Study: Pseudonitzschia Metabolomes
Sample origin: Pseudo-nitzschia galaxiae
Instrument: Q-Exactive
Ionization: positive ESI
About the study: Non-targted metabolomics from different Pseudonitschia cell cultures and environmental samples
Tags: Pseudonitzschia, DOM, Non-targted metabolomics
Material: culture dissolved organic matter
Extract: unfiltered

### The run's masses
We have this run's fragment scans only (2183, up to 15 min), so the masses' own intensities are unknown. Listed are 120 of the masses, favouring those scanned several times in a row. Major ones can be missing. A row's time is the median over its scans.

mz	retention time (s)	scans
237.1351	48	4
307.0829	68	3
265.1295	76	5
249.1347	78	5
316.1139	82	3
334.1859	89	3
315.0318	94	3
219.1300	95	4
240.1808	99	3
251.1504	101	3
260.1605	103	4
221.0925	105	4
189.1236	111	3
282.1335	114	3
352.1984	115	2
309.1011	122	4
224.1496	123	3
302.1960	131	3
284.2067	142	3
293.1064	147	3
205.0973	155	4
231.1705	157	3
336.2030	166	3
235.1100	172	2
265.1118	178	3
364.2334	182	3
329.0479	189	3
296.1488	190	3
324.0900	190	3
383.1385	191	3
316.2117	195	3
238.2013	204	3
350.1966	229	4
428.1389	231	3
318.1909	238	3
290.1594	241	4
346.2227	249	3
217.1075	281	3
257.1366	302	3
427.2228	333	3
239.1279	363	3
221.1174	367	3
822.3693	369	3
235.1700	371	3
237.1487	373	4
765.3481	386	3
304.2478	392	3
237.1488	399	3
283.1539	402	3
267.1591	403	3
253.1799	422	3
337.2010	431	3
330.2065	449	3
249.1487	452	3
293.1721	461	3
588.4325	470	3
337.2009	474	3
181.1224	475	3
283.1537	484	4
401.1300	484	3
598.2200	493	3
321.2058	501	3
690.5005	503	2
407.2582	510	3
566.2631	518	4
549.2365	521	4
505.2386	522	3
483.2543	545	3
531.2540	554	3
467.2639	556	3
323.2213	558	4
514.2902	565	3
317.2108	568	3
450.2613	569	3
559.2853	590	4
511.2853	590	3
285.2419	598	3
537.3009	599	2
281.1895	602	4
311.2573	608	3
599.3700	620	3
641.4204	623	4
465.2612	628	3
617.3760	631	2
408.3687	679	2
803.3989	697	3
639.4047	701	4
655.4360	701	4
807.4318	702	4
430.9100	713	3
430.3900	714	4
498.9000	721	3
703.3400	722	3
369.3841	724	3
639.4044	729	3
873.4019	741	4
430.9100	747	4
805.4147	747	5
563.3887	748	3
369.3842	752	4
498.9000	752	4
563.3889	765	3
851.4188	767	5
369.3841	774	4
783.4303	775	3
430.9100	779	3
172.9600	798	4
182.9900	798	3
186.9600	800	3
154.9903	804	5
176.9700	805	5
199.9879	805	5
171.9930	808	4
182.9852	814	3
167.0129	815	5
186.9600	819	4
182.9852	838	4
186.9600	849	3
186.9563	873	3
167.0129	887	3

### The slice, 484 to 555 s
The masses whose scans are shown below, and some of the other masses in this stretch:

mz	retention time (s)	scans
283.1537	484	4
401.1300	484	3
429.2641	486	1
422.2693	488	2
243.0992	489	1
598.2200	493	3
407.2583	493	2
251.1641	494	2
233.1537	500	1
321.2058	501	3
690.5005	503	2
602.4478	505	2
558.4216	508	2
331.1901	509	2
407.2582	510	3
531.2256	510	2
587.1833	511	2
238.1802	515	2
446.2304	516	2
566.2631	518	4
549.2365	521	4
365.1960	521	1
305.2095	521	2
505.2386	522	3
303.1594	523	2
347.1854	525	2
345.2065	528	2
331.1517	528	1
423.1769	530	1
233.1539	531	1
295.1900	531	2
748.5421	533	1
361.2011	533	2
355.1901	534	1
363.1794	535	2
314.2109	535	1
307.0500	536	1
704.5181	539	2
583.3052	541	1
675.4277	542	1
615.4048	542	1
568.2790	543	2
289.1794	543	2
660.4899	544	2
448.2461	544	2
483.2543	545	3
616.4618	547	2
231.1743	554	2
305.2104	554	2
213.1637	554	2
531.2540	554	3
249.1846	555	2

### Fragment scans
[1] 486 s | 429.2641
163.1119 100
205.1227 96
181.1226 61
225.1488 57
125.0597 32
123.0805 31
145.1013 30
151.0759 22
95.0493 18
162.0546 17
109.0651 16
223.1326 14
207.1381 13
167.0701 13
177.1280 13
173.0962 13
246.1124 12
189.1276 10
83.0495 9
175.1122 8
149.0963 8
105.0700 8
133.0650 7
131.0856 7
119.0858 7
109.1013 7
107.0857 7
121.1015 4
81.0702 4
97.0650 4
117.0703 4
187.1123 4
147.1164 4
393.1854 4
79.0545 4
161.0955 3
Best ion formula, uncertain: C26H37O5+.
Peaks:
- 81.0702 = C6H9+
- 83.0495 = C5H7O+
- 95.0493 = C6H7O+
- 97.0650 = C6H9O+
- 105.0700 = C8H9+
- 107.0857 = C8H11+
- 109.0651 = C7H9O+
- 109.1013 = C8H13+
- 117.0703 = C9H9+
- 119.0858 = C9H11+
- 121.1015 = C9H13+
- 123.0805 = C8H11O+
- 125.0597 = C7H9O2+
- 131.0856 = C10H11+
- 133.0650 = C9H9O+
- 145.1013 = C11H13+
- 149.0963 = C10H13O+
- 151.0759 = C9H11O2+
- 163.1119 = C11H15O+
- 167.0701 = C9H11O3+
- 173.0962 = C12H13O+
- 175.1122 = C12H15O+
- 177.1280 = C12H17O+
- 181.1226 = C11H17O2+
- 189.1276 = C13H17O+
- 205.1227 = C13H17O2+
- 207.1381 = C13H19O2+
- 223.1326 = C13H19O3+
- 225.1488 = C13H21O3+

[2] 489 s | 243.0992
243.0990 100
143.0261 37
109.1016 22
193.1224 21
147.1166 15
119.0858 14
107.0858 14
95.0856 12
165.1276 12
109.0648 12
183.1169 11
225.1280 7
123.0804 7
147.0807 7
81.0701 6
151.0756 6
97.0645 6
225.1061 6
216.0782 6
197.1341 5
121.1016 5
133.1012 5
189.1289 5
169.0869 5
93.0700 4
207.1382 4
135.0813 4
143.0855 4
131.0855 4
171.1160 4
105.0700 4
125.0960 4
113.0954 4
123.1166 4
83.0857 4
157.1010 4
C13H16NaO3+; most likely C13H16O3 as [M+Na]+. No structure assigned. This ion alone may not settle the call.
Peaks:
- 81.0701 = C6H9+
- 83.0857 = C6H11+
- 93.0700 = C7H9+
- 95.0856 = C7H11+
- 97.0645 = C6H9O+
- 105.0700 = C8H9+
- 107.0858 = C8H11+
- 109.0648 = C7H9O+
- 109.1016 = C8H13+
- 113.0954 = C7H13O+
- 119.0858 = C9H11+
- 121.1016 = C9H13+
- 123.0804 = C8H11O+
- 123.1166 = C9H15+
- 125.0960 = C8H13O+
- 131.0855 = C10H11+
- 133.1012 = C10H13+
- 135.0813 = C9H11O+
- 143.0855 = C11H11+
- 147.0807 = C10H11O+ (loss of C3H5NaO2)
- 147.1166 = C11H15+ (loss of C2HNaO3)
- 151.0756 = C9H11O2+ (loss of C4H5NaO)
- 157.1010 = C12H13+ (loss of CH3NaO3)
- 169.0869 = C9H13O3+ (loss of C4H3Na)
- 243.0990 = C13H16NaO3+ precursor

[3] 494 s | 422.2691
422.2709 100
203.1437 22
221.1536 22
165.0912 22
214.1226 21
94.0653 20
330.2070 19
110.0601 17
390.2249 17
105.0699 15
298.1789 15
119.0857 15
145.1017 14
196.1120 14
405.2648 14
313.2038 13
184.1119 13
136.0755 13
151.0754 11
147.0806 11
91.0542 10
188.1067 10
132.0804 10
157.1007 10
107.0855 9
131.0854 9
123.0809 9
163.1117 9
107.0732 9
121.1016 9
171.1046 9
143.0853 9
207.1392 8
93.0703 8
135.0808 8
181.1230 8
Best ion formula, uncertain: C27H36NO3+. This ion alone may not settle the call.
Peaks:
- 91.0542 = C7H7+
- 93.0703 = C7H9+
- 94.0653 = C6H8N+
- 105.0699 = C8H9+
- 107.0732 = C7H9N+•
- 107.0855 = C8H11+
- 110.0601 = C6H8NO+
- 119.0857 = C9H11+
- 121.1016 = C9H13+
- 123.0809 = C8H11O+
- 131.0854 = C10H11+
- 132.0804 = C9H10N+
- 135.0808 = C9H11O+
- 136.0755 = C8H10NO+
- 143.0853 = C11H11+
- 145.1017 = C11H13+
- 147.0806 = C10H11O+
- 151.0754 = C9H11O2+
- 157.1007 = C12H13+
- 163.1117 = C11H15O+
- 165.0912 = C10H13O2+
- 171.1046 = C12H13N+•
- 181.1230 = C11H17O2+
- 184.1119 = C13H14N+
- 188.1067 = C12H14NO+
- 196.1120 = C14H14N+
- 203.1437 = C14H19O+
- 214.1226 = C14H16NO+
- 221.1536 = C14H21O2+
- 313.2038 = C20H27NO2+•
- 330.2070 = C20H28NO3+ (loss of C7H8)
- 422.2709 = C27H36NO3+ precursor

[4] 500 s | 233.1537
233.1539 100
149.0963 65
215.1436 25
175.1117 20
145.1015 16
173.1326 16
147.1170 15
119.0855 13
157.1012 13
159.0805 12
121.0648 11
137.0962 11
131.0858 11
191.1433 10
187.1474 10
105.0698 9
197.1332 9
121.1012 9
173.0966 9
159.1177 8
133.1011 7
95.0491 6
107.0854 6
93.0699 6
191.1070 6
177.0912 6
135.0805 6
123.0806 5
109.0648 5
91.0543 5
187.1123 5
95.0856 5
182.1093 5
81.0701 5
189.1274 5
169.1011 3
The ion is C15H21O2+.
Peaks:
- 81.0701 = C6H9+
- 91.0543 = C7H7+
- 93.0699 = C7H9+
- 95.0491 = C6H7O+
- 95.0856 = C7H11+
- 105.0698 = C8H9+
- 107.0854 = C8H11+
- 109.0648 = C7H9O+
- 119.0855 = C9H11+
- 121.0648 = C8H9O+
- 121.1012 = C9H13+
- 123.0806 = C8H11O+
- 131.0858 = C10H11+
- 133.1011 = C10H13+
- 135.0805 = C9H11O+ (loss of C6H10O)
- 137.0962 = C9H13O+ (loss of C6H8O)
- 145.1015 = C11H13+ (loss of C4H8O2)
- 147.1170 = C11H15+ (loss of C4H6O2)
- 149.0963 = C10H13O+ (loss of C5H8O)
- 157.1012 = C12H13+ (loss of C3H8O2)
- 159.0805 = C11H11O+ (loss of C4H10O)
- 159.1177 = C12H15+ (loss of C3H6O2)
- 169.1011 = C13H13+
- 173.0966 = C12H13O+ (loss of C3H8O)
- 173.1326 = C13H17+ (loss of C2H4O2)
- 175.1117 = C12H15O+ (loss of C3H6O)
- 177.0912 = C11H13O2+ (loss of C4H8)
- 187.1123 = C13H15O+ (loss of C2H6O)
- 187.1474 = C14H19+ (loss of CH2O2)
- 189.1274 = C13H17O+ (loss of C2H4O)
- 191.1070 = C12H15O2+ (loss of C3H6)
- 191.1433 = C13H19O+ (loss of C2H2O)
- 197.1332 = C15H17+ (loss of 2 H2O)
- 215.1436 = C15H19O+ (loss of H2O)
- 233.1539 = C15H21O2+ precursor

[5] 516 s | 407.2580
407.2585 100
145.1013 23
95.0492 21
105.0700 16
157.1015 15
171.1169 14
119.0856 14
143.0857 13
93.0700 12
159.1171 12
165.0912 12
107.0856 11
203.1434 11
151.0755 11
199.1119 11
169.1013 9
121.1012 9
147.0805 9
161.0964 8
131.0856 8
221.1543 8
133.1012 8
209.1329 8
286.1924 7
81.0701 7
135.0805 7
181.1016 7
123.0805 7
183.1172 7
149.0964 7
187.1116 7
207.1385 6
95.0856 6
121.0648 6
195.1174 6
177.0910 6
Best ion formula, uncertain: C27H35O3+.
Peaks:
- 81.0701 = C6H9+
- 93.0700 = C7H9+
- 95.0492 = C6H7O+
- 95.0856 = C7H11+
- 105.0700 = C8H9+
- 107.0856 = C8H11+
- 119.0856 = C9H11+
- 121.0648 = C8H9O+
- 121.1012 = C9H13+
- 123.0805 = C8H11O+
- 131.0856 = C10H11+
- 133.1012 = C10H13+
- 135.0805 = C9H11O+
- 143.0857 = C11H11+
- 145.1013 = C11H13+
- 147.0805 = C10H11O+
- 149.0964 = C10H13O+
- 151.0755 = C9H11O2+
- 157.1015 = C12H13+
- 159.1171 = C12H15+
- 161.0964 = C11H13O+
- 165.0912 = C10H13O2+
- 169.1013 = C13H13+
- 171.1169 = C13H15+
- 177.0910 = C11H13O2+
- 181.1016 = C14H13+
- 183.1172 = C14H15+
- 187.1116 = C13H15O+
- 195.1174 = C15H15+
- 199.1119 = C14H15O+
- 203.1434 = C14H19O+
- 207.1385 = C13H19O2+
- 209.1329 = C16H17+
- 221.1543 = C14H21O2+
- 286.1924 = C19H26O2+•
- 407.2585 = C27H35O3+ precursor

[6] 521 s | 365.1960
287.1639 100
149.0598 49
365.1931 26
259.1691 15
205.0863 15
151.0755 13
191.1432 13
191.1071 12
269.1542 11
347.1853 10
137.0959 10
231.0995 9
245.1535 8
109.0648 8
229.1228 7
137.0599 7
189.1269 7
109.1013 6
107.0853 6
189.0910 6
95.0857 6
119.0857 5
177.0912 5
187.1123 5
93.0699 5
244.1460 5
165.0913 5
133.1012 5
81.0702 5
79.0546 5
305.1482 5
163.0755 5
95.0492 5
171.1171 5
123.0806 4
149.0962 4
C20H29O6+; most likely C20H28O6 as [M+H]+. No structure assigned.
Peaks:
- 79.0546 = C6H7+
- 81.0702 = C6H9+
- 93.0699 = C7H9+
- 95.0492 = C6H7O+
- 95.0857 = C7H11+
- 107.0853 = C8H11+
- 109.0648 = C7H9O+
- 109.1013 = C8H13+
- 119.0857 = C9H11+
- 123.0806 = C8H11O+
- 133.1012 = C10H13+
- 137.0599 = C8H9O2+
- 137.0959 = C9H13O+
- 149.0598 = C9H9O2+
- 149.0962 = C10H13O+
- 151.0755 = C9H11O2+
- 163.0755 = C10H11O2+
- 165.0913 = C10H13O2+
- 171.1171 = C13H15+
- 177.0912 = C11H13O2+
- 187.1123 = C13H15O+
- 189.0910 = C12H13O2+
- 189.1269 = C13H17O+
- 191.1071 = C12H15O2+
- 191.1432 = C13H19O+
- 205.0863 = C12H13O3+
- 229.1228 = C15H17O2+
- 245.1535 = C16H21O2+
- 259.1691 = C17H23O2+
- 269.1542 = C18H21O2+
- 287.1639 = C18H23O3+ (loss of C2H6O3)
- 347.1853 = C20H27O5+ (loss of H2O)
- 365.1931 = C20H29O6+ precursor
Possible structures for C20H28O6 [M+H]+ (probability):
- 10% CC(=O)OC1CCC(C)(C)C2(O)C(O)C3C(=O)C4=C(CC3CC12)OCC4
- 4% COC(=O)C1(C)CCCC2(C)C1CCC1(O)OC12CCC1=CCOC1=O
- 86% other

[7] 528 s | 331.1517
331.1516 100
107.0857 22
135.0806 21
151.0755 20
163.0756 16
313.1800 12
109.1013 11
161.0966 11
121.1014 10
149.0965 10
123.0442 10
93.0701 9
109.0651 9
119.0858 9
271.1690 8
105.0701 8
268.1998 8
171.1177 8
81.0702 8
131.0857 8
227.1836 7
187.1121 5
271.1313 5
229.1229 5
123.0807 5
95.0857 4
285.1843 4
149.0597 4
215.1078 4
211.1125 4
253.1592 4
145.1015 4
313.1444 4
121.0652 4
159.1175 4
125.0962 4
C17H24NaO5+; most likely C17H24O5 as [M+Na]+. No structure assigned.
Peaks:
- 81.0702 = C6H9+
- 93.0701 = C7H9+
- 95.0857 = C7H11+
- 105.0701 = C8H9+
- 107.0857 = C8H11+
- 109.0651 = C7H9O+
- 109.1013 = C8H13+
- 119.0858 = C9H11+
- 121.0652 = C8H9O+
- 121.1014 = C9H13+
- 123.0442 = C7H7O2+
- 123.0807 = C8H11O+
- 125.0962 = C8H13O+
- 131.0857 = C10H11+
- 135.0806 = C9H11O+
- 145.1015 = C11H13+
- 149.0597 = C9H9O2+
- 149.0965 = C10H13O+
- 151.0755 = C9H11O2+
- 159.1175 = C12H15+
- 161.0966 = C11H13O+
- 163.0756 = C10H11O2+
- 171.1177 = C13H15+
- 187.1121 = C13H15O+
- 211.1125 = C15H15O+
- 215.1078 = C14H15O2+
- 229.1229 = C15H17O2+
- 271.1313 = C15H20NaO3+ (loss of C2H4O2)
- 331.1516 = C17H24NaO5+ precursor

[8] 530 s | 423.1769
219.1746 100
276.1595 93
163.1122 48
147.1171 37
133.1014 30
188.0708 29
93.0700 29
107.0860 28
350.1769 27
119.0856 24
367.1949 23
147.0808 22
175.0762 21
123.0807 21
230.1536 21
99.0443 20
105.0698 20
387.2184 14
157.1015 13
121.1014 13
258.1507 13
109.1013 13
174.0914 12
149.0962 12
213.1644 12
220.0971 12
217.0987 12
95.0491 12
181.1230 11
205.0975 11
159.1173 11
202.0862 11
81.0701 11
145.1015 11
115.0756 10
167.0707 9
Neutral losses: C8H13NO5 to 220.0971. By mass alone: 167.0707 C9H11O3+, 163.1122 C11H15O+, 159.1173 C12H15+, 157.1015 C12H13+, 149.0962 C10H13O+, 147.1171 C11H15+, 145.1015 C11H13+, 133.1014 C10H13+, 123.0807 C8H11O+, 121.1014 C9H13+, 119.0856 C9H11+, 115.0756 C6H11O2+, 109.1013 C8H13+, 107.0860 C8H11+, 105.0698 C8H9+, 99.0443 C5H7O2+, 95.0491 C6H7O+, 93.0700 C7H9+, 81.0701 C6H9+. Formula candidates: C20H27N2O8+ 0.21. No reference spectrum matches.

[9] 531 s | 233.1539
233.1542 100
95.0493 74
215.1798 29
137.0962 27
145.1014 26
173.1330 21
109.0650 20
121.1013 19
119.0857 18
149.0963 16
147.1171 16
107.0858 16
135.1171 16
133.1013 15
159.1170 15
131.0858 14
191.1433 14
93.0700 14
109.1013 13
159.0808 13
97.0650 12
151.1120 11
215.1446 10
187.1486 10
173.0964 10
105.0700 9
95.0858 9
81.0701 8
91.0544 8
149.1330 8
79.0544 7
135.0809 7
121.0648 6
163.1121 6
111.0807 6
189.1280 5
The ion is C15H21O2+.
Peaks:
- 79.0544 = C6H7+
- 81.0701 = C6H9+
- 91.0544 = C7H7+
- 93.0700 = C7H9+
- 95.0493 = C6H7O+
- 95.0858 = C7H11+
- 97.0650 = C6H9O+
- 105.0700 = C8H9+
- 107.0858 = C8H11+
- 109.0650 = C7H9O+
- 109.1013 = C8H13+
- 111.0807 = C7H11O+
- 119.0857 = C9H11+
- 121.0648 = C8H9O+
- 121.1013 = C9H13+
- 131.0858 = C10H11+
- 133.1013 = C10H13+
- 135.0809 = C9H11O+ (loss of C6H10O)
- 135.1171 = C10H15+ (loss of C5H6O2)
- 137.0962 = C9H13O+ (loss of C6H8O)
- 145.1014 = C11H13+ (loss of C4H8O2)
- 147.1171 = C11H15+ (loss of C4H6O2)
- 149.0963 = C10H13O+ (loss of C5H8O)
- 149.1330 = C11H17+ (loss of C4H4O2)
- 151.1120 = C10H15O+ (loss of C5H6O)
- 159.0808 = C11H11O+ (loss of C4H10O)
- 159.1170 = C12H15+ (loss of C3H6O2)
- 163.1121 = C11H15O+ (loss of C4H6O)
- 173.0964 = C12H13O+ (loss of C3H8O)
- 173.1330 = C13H17+ (loss of C2H4O2)
- 187.1486 = C14H19+ (loss of CH2O2)
- 189.1280 = C13H17O+ (loss of C2H4O)
- 191.1433 = C13H19O+ (loss of C2H2O)
- 233.1542 = C15H21O2+ precursor

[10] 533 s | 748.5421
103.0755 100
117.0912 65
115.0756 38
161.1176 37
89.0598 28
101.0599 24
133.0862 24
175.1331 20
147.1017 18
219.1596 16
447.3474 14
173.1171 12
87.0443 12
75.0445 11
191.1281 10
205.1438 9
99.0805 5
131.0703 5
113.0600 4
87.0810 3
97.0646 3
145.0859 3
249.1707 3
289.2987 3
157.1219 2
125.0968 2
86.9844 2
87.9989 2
C36H78NO14+; most likely C36H74O14 as [M+NH4]+. No structure assigned. Likely class: Organooxygen compounds.
Peaks:
- 75.0445 = C3H7O2+
- 87.0443 = C4H7O2+
- 89.0598 = C4H9O2+
- 99.0805 = C6H11O+
- 101.0599 = C5H9O2+
- 103.0755 = C5H11O2+
- 113.0600 = C6H9O2+
- 115.0756 = C6H11O2+
- 117.0912 = C6H13O2+
- 131.0703 = C6H11O3+
- 133.0862 = C6H13O3+
- 147.1017 = C7H15O3+
- 161.1176 = C8H17O3+
- 173.1171 = C9H17O3+
- 175.1331 = C9H19O3+
- 191.1281 = C9H19O4+
- 205.1438 = C10H21O4+
- 219.1596 = C11H23O4+

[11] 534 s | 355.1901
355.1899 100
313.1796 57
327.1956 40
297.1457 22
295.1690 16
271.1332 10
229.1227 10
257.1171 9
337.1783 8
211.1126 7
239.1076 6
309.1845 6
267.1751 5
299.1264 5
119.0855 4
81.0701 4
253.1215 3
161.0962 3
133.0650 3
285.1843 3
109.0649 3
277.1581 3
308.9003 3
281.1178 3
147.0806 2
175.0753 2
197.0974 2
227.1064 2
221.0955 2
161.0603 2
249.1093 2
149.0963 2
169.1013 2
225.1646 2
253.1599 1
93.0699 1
The ion is C22H27O4+.
Peaks:
- 81.0701 = C6H9+
- 109.0649 = C7H9O+
- 119.0855 = C9H11+
- 133.0650 = C9H9O+
- 147.0806 = C10H11O+
- 161.0962 = C11H13O+
- 211.1126 = C15H15O+
- 229.1227 = C15H17O2+
- 239.1076 = C16H15O2+
- 253.1215 = C17H17O2+
- 257.1171 = C16H17O3+ (loss of C6H10O)
- 267.1751 = C19H23O+ (loss of C3H4O3)
- 271.1332 = C17H19O3+ (loss of C5H8O)
- 277.1581 = C20H21O+ (loss of C2H6O3)
- 281.1178 = C18H17O3+ (loss of C4H10O)
- 285.1843 = C19H25O2+ (loss of C3H2O2)
- 295.1690 = C20H23O2+ (loss of C2H4O2)
- 309.1845 = C21H25O2+ (loss of CH2O2)
- 313.1796 = C20H25O3+ (loss of C2H2O)
- 327.1956 = C21H27O3+ (loss of CO)
- 355.1899 = C22H27O4+ precursor

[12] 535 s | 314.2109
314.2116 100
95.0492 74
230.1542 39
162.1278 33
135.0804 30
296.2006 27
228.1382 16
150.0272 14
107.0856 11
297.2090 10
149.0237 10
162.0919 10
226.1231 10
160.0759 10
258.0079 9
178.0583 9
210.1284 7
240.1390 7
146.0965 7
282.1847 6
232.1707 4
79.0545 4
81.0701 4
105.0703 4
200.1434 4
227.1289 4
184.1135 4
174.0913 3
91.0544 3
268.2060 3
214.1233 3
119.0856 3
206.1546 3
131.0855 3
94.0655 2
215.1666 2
Ion C20H28NO2+; neutral C20H27NO2, RDBE 8; structure open.
Peaks:
- 79.0545 = C6H7+
- 81.0701 = C6H9+
- 91.0544 = C7H7+
- 95.0492 = C6H7O+
- 105.0703 = C8H9+
- 107.0856 = C8H11+
- 135.0804 = C9H11O+
- 146.0965 = C10H12N+
- 160.0759 = C10H10NO+
- 162.0919 = C10H12NO+
- 162.1278 = C11H16N+
- 174.0913 = C11H12NO+
- 200.1434 = C14H18N+
- 210.1284 = C15H16N+
- 226.1231 = C15H16NO+ (loss of C5H12O)
- 228.1382 = C15H18NO+ (loss of C5H10O)
- 230.1542 = C15H20NO+ (loss of C5H8O)
- 232.1707 = C15H22NO+ (loss of C5H6O)
- 240.1390 = C16H18NO+ (loss of C4H10O)
- 268.2060 = C19H26N+ (loss of CH2O2)
- 282.1847 = C19H24NO+ (loss of CH4O)
- 296.2006 = C20H26NO+ (loss of H2O)
- 297.2090 = C20H27NO+•
- 314.2116 = C20H28NO2+ precursor

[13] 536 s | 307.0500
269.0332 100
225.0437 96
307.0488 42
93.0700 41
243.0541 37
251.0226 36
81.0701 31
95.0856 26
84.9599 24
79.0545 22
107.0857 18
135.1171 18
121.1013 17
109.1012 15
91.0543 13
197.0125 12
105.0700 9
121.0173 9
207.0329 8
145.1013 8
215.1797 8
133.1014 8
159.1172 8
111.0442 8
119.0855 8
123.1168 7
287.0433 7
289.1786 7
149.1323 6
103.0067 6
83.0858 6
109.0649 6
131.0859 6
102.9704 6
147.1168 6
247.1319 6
By mass alone: 131.0859 C10H11+, 123.1168 C9H15+, 121.1013 C9H13+, 119.0855 C9H11+, 111.0442 C6H7O2+, 109.1012 C8H13+, 109.0649 C7H9O+, 107.0857 C8H11+, 105.0700 C8H9+, 95.0856 C7H11+, 93.0700 C7H9+, 91.0543 C7H7+, 83.0858 C6H11+, 81.0701 C6H9+, 79.0545 C6H7+. Formula: undetermined. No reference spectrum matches.

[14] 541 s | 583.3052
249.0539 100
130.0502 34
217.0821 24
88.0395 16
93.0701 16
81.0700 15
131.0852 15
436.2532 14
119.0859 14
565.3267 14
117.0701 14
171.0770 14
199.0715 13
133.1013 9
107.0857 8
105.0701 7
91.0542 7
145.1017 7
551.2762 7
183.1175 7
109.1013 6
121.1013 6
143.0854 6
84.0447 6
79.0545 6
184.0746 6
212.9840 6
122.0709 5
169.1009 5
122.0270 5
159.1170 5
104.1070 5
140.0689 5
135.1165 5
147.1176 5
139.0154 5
By mass alone: 171.0770 C7H11N2O3+, 169.1009 C13H13+, 159.1170 C12H15+, 145.1017 C11H13+, 143.0854 C11H11+, 133.1013 C10H13+, 131.0852 C10H11+, 130.0502 C5H8NO3+, 122.0709 C6H8N3+, 121.1013 C9H13+, 119.0859 C9H11+, 117.0701 C9H9+, 109.1013 C8H13+, 107.0857 C8H11+, 105.0701 C8H9+, 93.0701 C7H9+, 91.0542 C7H7+, 88.0395 C3H6NO2+, 84.0447 C4H6NO+, 81.0700 C6H9+, 79.0545 C6H7+. Formula: undetermined. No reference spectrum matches.

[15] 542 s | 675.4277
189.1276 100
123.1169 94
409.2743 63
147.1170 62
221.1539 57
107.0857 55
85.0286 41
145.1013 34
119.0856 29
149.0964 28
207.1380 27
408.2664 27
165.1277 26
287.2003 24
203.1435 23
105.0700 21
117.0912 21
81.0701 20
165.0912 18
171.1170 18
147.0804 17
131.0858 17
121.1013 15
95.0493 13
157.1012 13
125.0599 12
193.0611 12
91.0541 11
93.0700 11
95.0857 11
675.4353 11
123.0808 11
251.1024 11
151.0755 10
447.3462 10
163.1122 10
By mass alone: 171.1170 C13H15+, 165.1277 C11H17O+, 165.0912 C10H13O2+, 163.1122 C11H15O+, 157.1012 C12H13+, 151.0755 C9H11O2+, 149.0964 C10H13O+, 147.1170 C11H15+, 145.1013 C11H13+, 131.0858 C10H11+, 125.0599 C7H9O2+, 123.1169 C9H15+, 123.0808 C8H11O+, 121.1013 C9H13+, 119.0856 C9H11+, 117.0912 C6H13O2+, 107.0857 C8H11+, 105.0700 C8H9+, 95.0857 C7H11+, 95.0493 C6H7O+, 93.0700 C7H9+, 91.0541 C7H7+, 85.0286 C4H5O2+, 81.0701 C6H9+. Formula candidates: C42H59O7+ 0.13. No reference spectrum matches.

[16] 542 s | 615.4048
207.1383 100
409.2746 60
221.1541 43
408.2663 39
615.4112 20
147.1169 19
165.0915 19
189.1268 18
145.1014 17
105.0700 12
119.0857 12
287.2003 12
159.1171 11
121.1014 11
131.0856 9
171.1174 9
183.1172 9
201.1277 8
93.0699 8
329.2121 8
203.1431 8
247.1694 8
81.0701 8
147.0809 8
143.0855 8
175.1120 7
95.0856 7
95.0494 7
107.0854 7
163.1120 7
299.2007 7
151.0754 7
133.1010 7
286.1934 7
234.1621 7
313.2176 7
Formula candidates: C40H55O5+ 0.80. If right, neutral C40H54O5, [M+H]+. If C40H55O5+: peaks explained: 409.2746 C27H37O3+, 329.2121 C21H29O3+, 299.2007 C20H27O2+, 287.2003 C19H27O2+, 247.1694 C16H23O2+, 221.1541 C14H21O2+, 207.1383 C13H19O2+, 203.1431 C14H19O+, 201.1277 C14H17O+, 189.1268 C13H17O+, 183.1172 C14H15+, 175.1120 C12H15O+, 171.1174 C13H15+, 165.0915 C10H13O2+, 163.1120 C11H15O+, 159.1171 C12H15+, 151.0754 C9H11O2+, 147.1169 C11H15+, 147.0809 C10H11O+, 145.1014 C11H13+, 143.0855 C11H11+, 133.1010 C10H13+, 131.0856 C10H11+, 121.1014 C9H13+, 119.0857 C9H11+, 107.0854 C8H11+, 105.0700 C8H9+, 95.0856 C7H11+, 95.0494 C6H7O+, 93.0699 C7H9+, 81.0701 C6H9+. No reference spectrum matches.

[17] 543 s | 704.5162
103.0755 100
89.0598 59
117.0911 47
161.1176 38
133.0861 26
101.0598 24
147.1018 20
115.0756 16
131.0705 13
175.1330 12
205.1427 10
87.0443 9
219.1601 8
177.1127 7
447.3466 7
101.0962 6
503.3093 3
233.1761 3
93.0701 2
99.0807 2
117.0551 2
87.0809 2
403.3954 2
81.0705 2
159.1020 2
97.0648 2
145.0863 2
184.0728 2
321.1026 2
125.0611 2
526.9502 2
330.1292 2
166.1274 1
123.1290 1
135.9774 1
C34H74NO13+; most likely C34H70O13 as [M+NH4]+. No structure assigned. Likely class: Organooxygen compounds.
Peaks:
- 87.0443 = C4H7O2+
- 89.0598 = C4H9O2+
- 101.0598 = C5H9O2+
- 101.0962 = C6H13O+
- 103.0755 = C5H11O2+
- 115.0756 = C6H11O2+
- 117.0911 = C6H13O2+
- 131.0705 = C6H11O3+
- 133.0861 = C6H13O3+
- 147.1018 = C7H15O3+
- 161.1176 = C8H17O3+
- 175.1330 = C9H19O3+
- 177.1127 = C8H17O4+
- 205.1427 = C10H21O4+
- 219.1601 = C11H23O4+

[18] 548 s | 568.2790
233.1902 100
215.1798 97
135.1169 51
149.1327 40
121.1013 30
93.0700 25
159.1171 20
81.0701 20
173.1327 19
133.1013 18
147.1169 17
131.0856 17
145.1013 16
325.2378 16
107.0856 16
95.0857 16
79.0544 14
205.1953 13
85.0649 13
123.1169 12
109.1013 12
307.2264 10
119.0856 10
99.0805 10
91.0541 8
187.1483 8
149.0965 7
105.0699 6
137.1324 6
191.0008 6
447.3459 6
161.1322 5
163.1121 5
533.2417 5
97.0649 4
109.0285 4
Tentatively the lipid SQMG 16:3 (C25H42O11S, [M+NH4]+).
Peaks:
- 79.0544 = C6H7+
- 81.0701 = C6H9+
- 85.0649 = C5H9O+
- 91.0541 = C7H7+
- 93.0700 = C7H9+
- 95.0857 = C7H11+
- 97.0649 = C6H9O+
- 99.0805 = C6H11O+
- 105.0699 = C8H9+
- 107.0856 = C8H11+
- 109.0285 = C6H5O2+
- 109.1013 = C8H13+
- 119.0856 = C9H11+
- 121.1013 = C9H13+
- 123.1169 = C9H15+
- 131.0856 = C10H11+
- 133.1013 = C10H13+
- 135.1169 = C10H15+
- 137.1324 = C10H17+
- 145.1013 = C11H13+
- 147.1169 = C11H15+
- 149.0965 = C10H13O+
- 149.1327 = C11H17+
- 159.1171 = C12H15+
- 161.1322 = C12H17+
- 163.1121 = C11H15O+
- 173.1327 = C13H17+
- 187.1483 = C14H19+
- 191.0008 = C6H7O5S+
- 205.1953 = C15H25+
- 215.1798 = C16H23+
- 233.1902 = C16H25O+
- 307.2264 = C19H31O3+
- 325.2378 = C19H33O4+
- 533.2417 = C25H41O10S+ (loss of H2O + NH3)

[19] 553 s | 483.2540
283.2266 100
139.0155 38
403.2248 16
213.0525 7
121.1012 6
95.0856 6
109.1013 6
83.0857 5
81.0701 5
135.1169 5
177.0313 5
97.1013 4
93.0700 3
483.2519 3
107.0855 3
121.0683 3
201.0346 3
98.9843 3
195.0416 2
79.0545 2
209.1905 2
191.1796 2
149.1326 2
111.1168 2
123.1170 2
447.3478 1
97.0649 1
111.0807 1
By mass alone: 121.1012 C9H13+, 109.1013 C8H13+, 95.0856 C7H11+, 83.0857 C6H11+, 81.0701 C6H9+. Formula: undetermined. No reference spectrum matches.

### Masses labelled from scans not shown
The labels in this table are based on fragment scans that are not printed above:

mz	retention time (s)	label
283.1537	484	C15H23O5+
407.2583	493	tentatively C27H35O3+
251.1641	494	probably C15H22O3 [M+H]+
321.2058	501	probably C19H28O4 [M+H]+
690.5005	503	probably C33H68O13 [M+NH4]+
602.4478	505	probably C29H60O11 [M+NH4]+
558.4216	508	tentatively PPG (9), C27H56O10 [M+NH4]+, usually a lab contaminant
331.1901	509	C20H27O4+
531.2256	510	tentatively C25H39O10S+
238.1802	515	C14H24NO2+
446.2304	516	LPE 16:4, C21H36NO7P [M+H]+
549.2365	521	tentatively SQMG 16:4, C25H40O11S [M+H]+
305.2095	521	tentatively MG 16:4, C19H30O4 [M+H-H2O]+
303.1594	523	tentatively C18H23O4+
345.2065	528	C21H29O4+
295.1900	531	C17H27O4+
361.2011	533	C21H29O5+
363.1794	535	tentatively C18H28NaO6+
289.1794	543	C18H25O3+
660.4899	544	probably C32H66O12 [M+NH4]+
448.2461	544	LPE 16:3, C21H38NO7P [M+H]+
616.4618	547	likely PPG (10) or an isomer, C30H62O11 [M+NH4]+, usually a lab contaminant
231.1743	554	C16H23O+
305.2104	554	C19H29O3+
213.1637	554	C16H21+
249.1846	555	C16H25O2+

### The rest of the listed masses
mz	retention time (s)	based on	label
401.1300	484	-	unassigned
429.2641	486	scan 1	tentatively C26H37O5+
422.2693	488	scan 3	tentatively C27H36NO3+
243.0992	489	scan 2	probably C13H16O3 [M+Na]+
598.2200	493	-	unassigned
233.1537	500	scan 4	C15H21O2+
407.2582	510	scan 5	tentatively C27H35O3+
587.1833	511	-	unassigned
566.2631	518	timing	probably [M+NH4]+ of the molecule that gives 549.2365 (tentatively SQMG 16:4)
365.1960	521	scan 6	probably C20H28O6 [M+H]+
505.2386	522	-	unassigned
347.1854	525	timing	probably [M+H-H2O]+ of the molecule that gives 365.1960 (C20H28O6)
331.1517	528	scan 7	probably C17H24O5 [M+Na]+
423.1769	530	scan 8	unassigned
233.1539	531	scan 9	C15H21O2+
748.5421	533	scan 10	probably C36H74O14 [M+NH4]+
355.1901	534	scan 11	C22H27O4+
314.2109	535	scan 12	C20H28NO2+
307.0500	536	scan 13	unassigned
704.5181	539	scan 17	probably C34H70O13 [M+NH4]+
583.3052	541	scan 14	unassigned
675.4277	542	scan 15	unassigned
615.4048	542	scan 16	unassigned
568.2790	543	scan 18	tentatively SQMG 16:3, C25H42O11S [M+NH4]+
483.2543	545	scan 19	unassigned
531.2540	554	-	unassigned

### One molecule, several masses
- At 521 s, 2 masses probably come from one molecule, tentatively SQMG 16:4 (C25H40O11S): 549.2365 [M+H]+ and 566.2631 [M+NH4]+.
- At 521 s, 2 masses probably come from one molecule, C20H28O6: 365.1960 [M+H]+ and 347.1854 [M+H-H2O]+.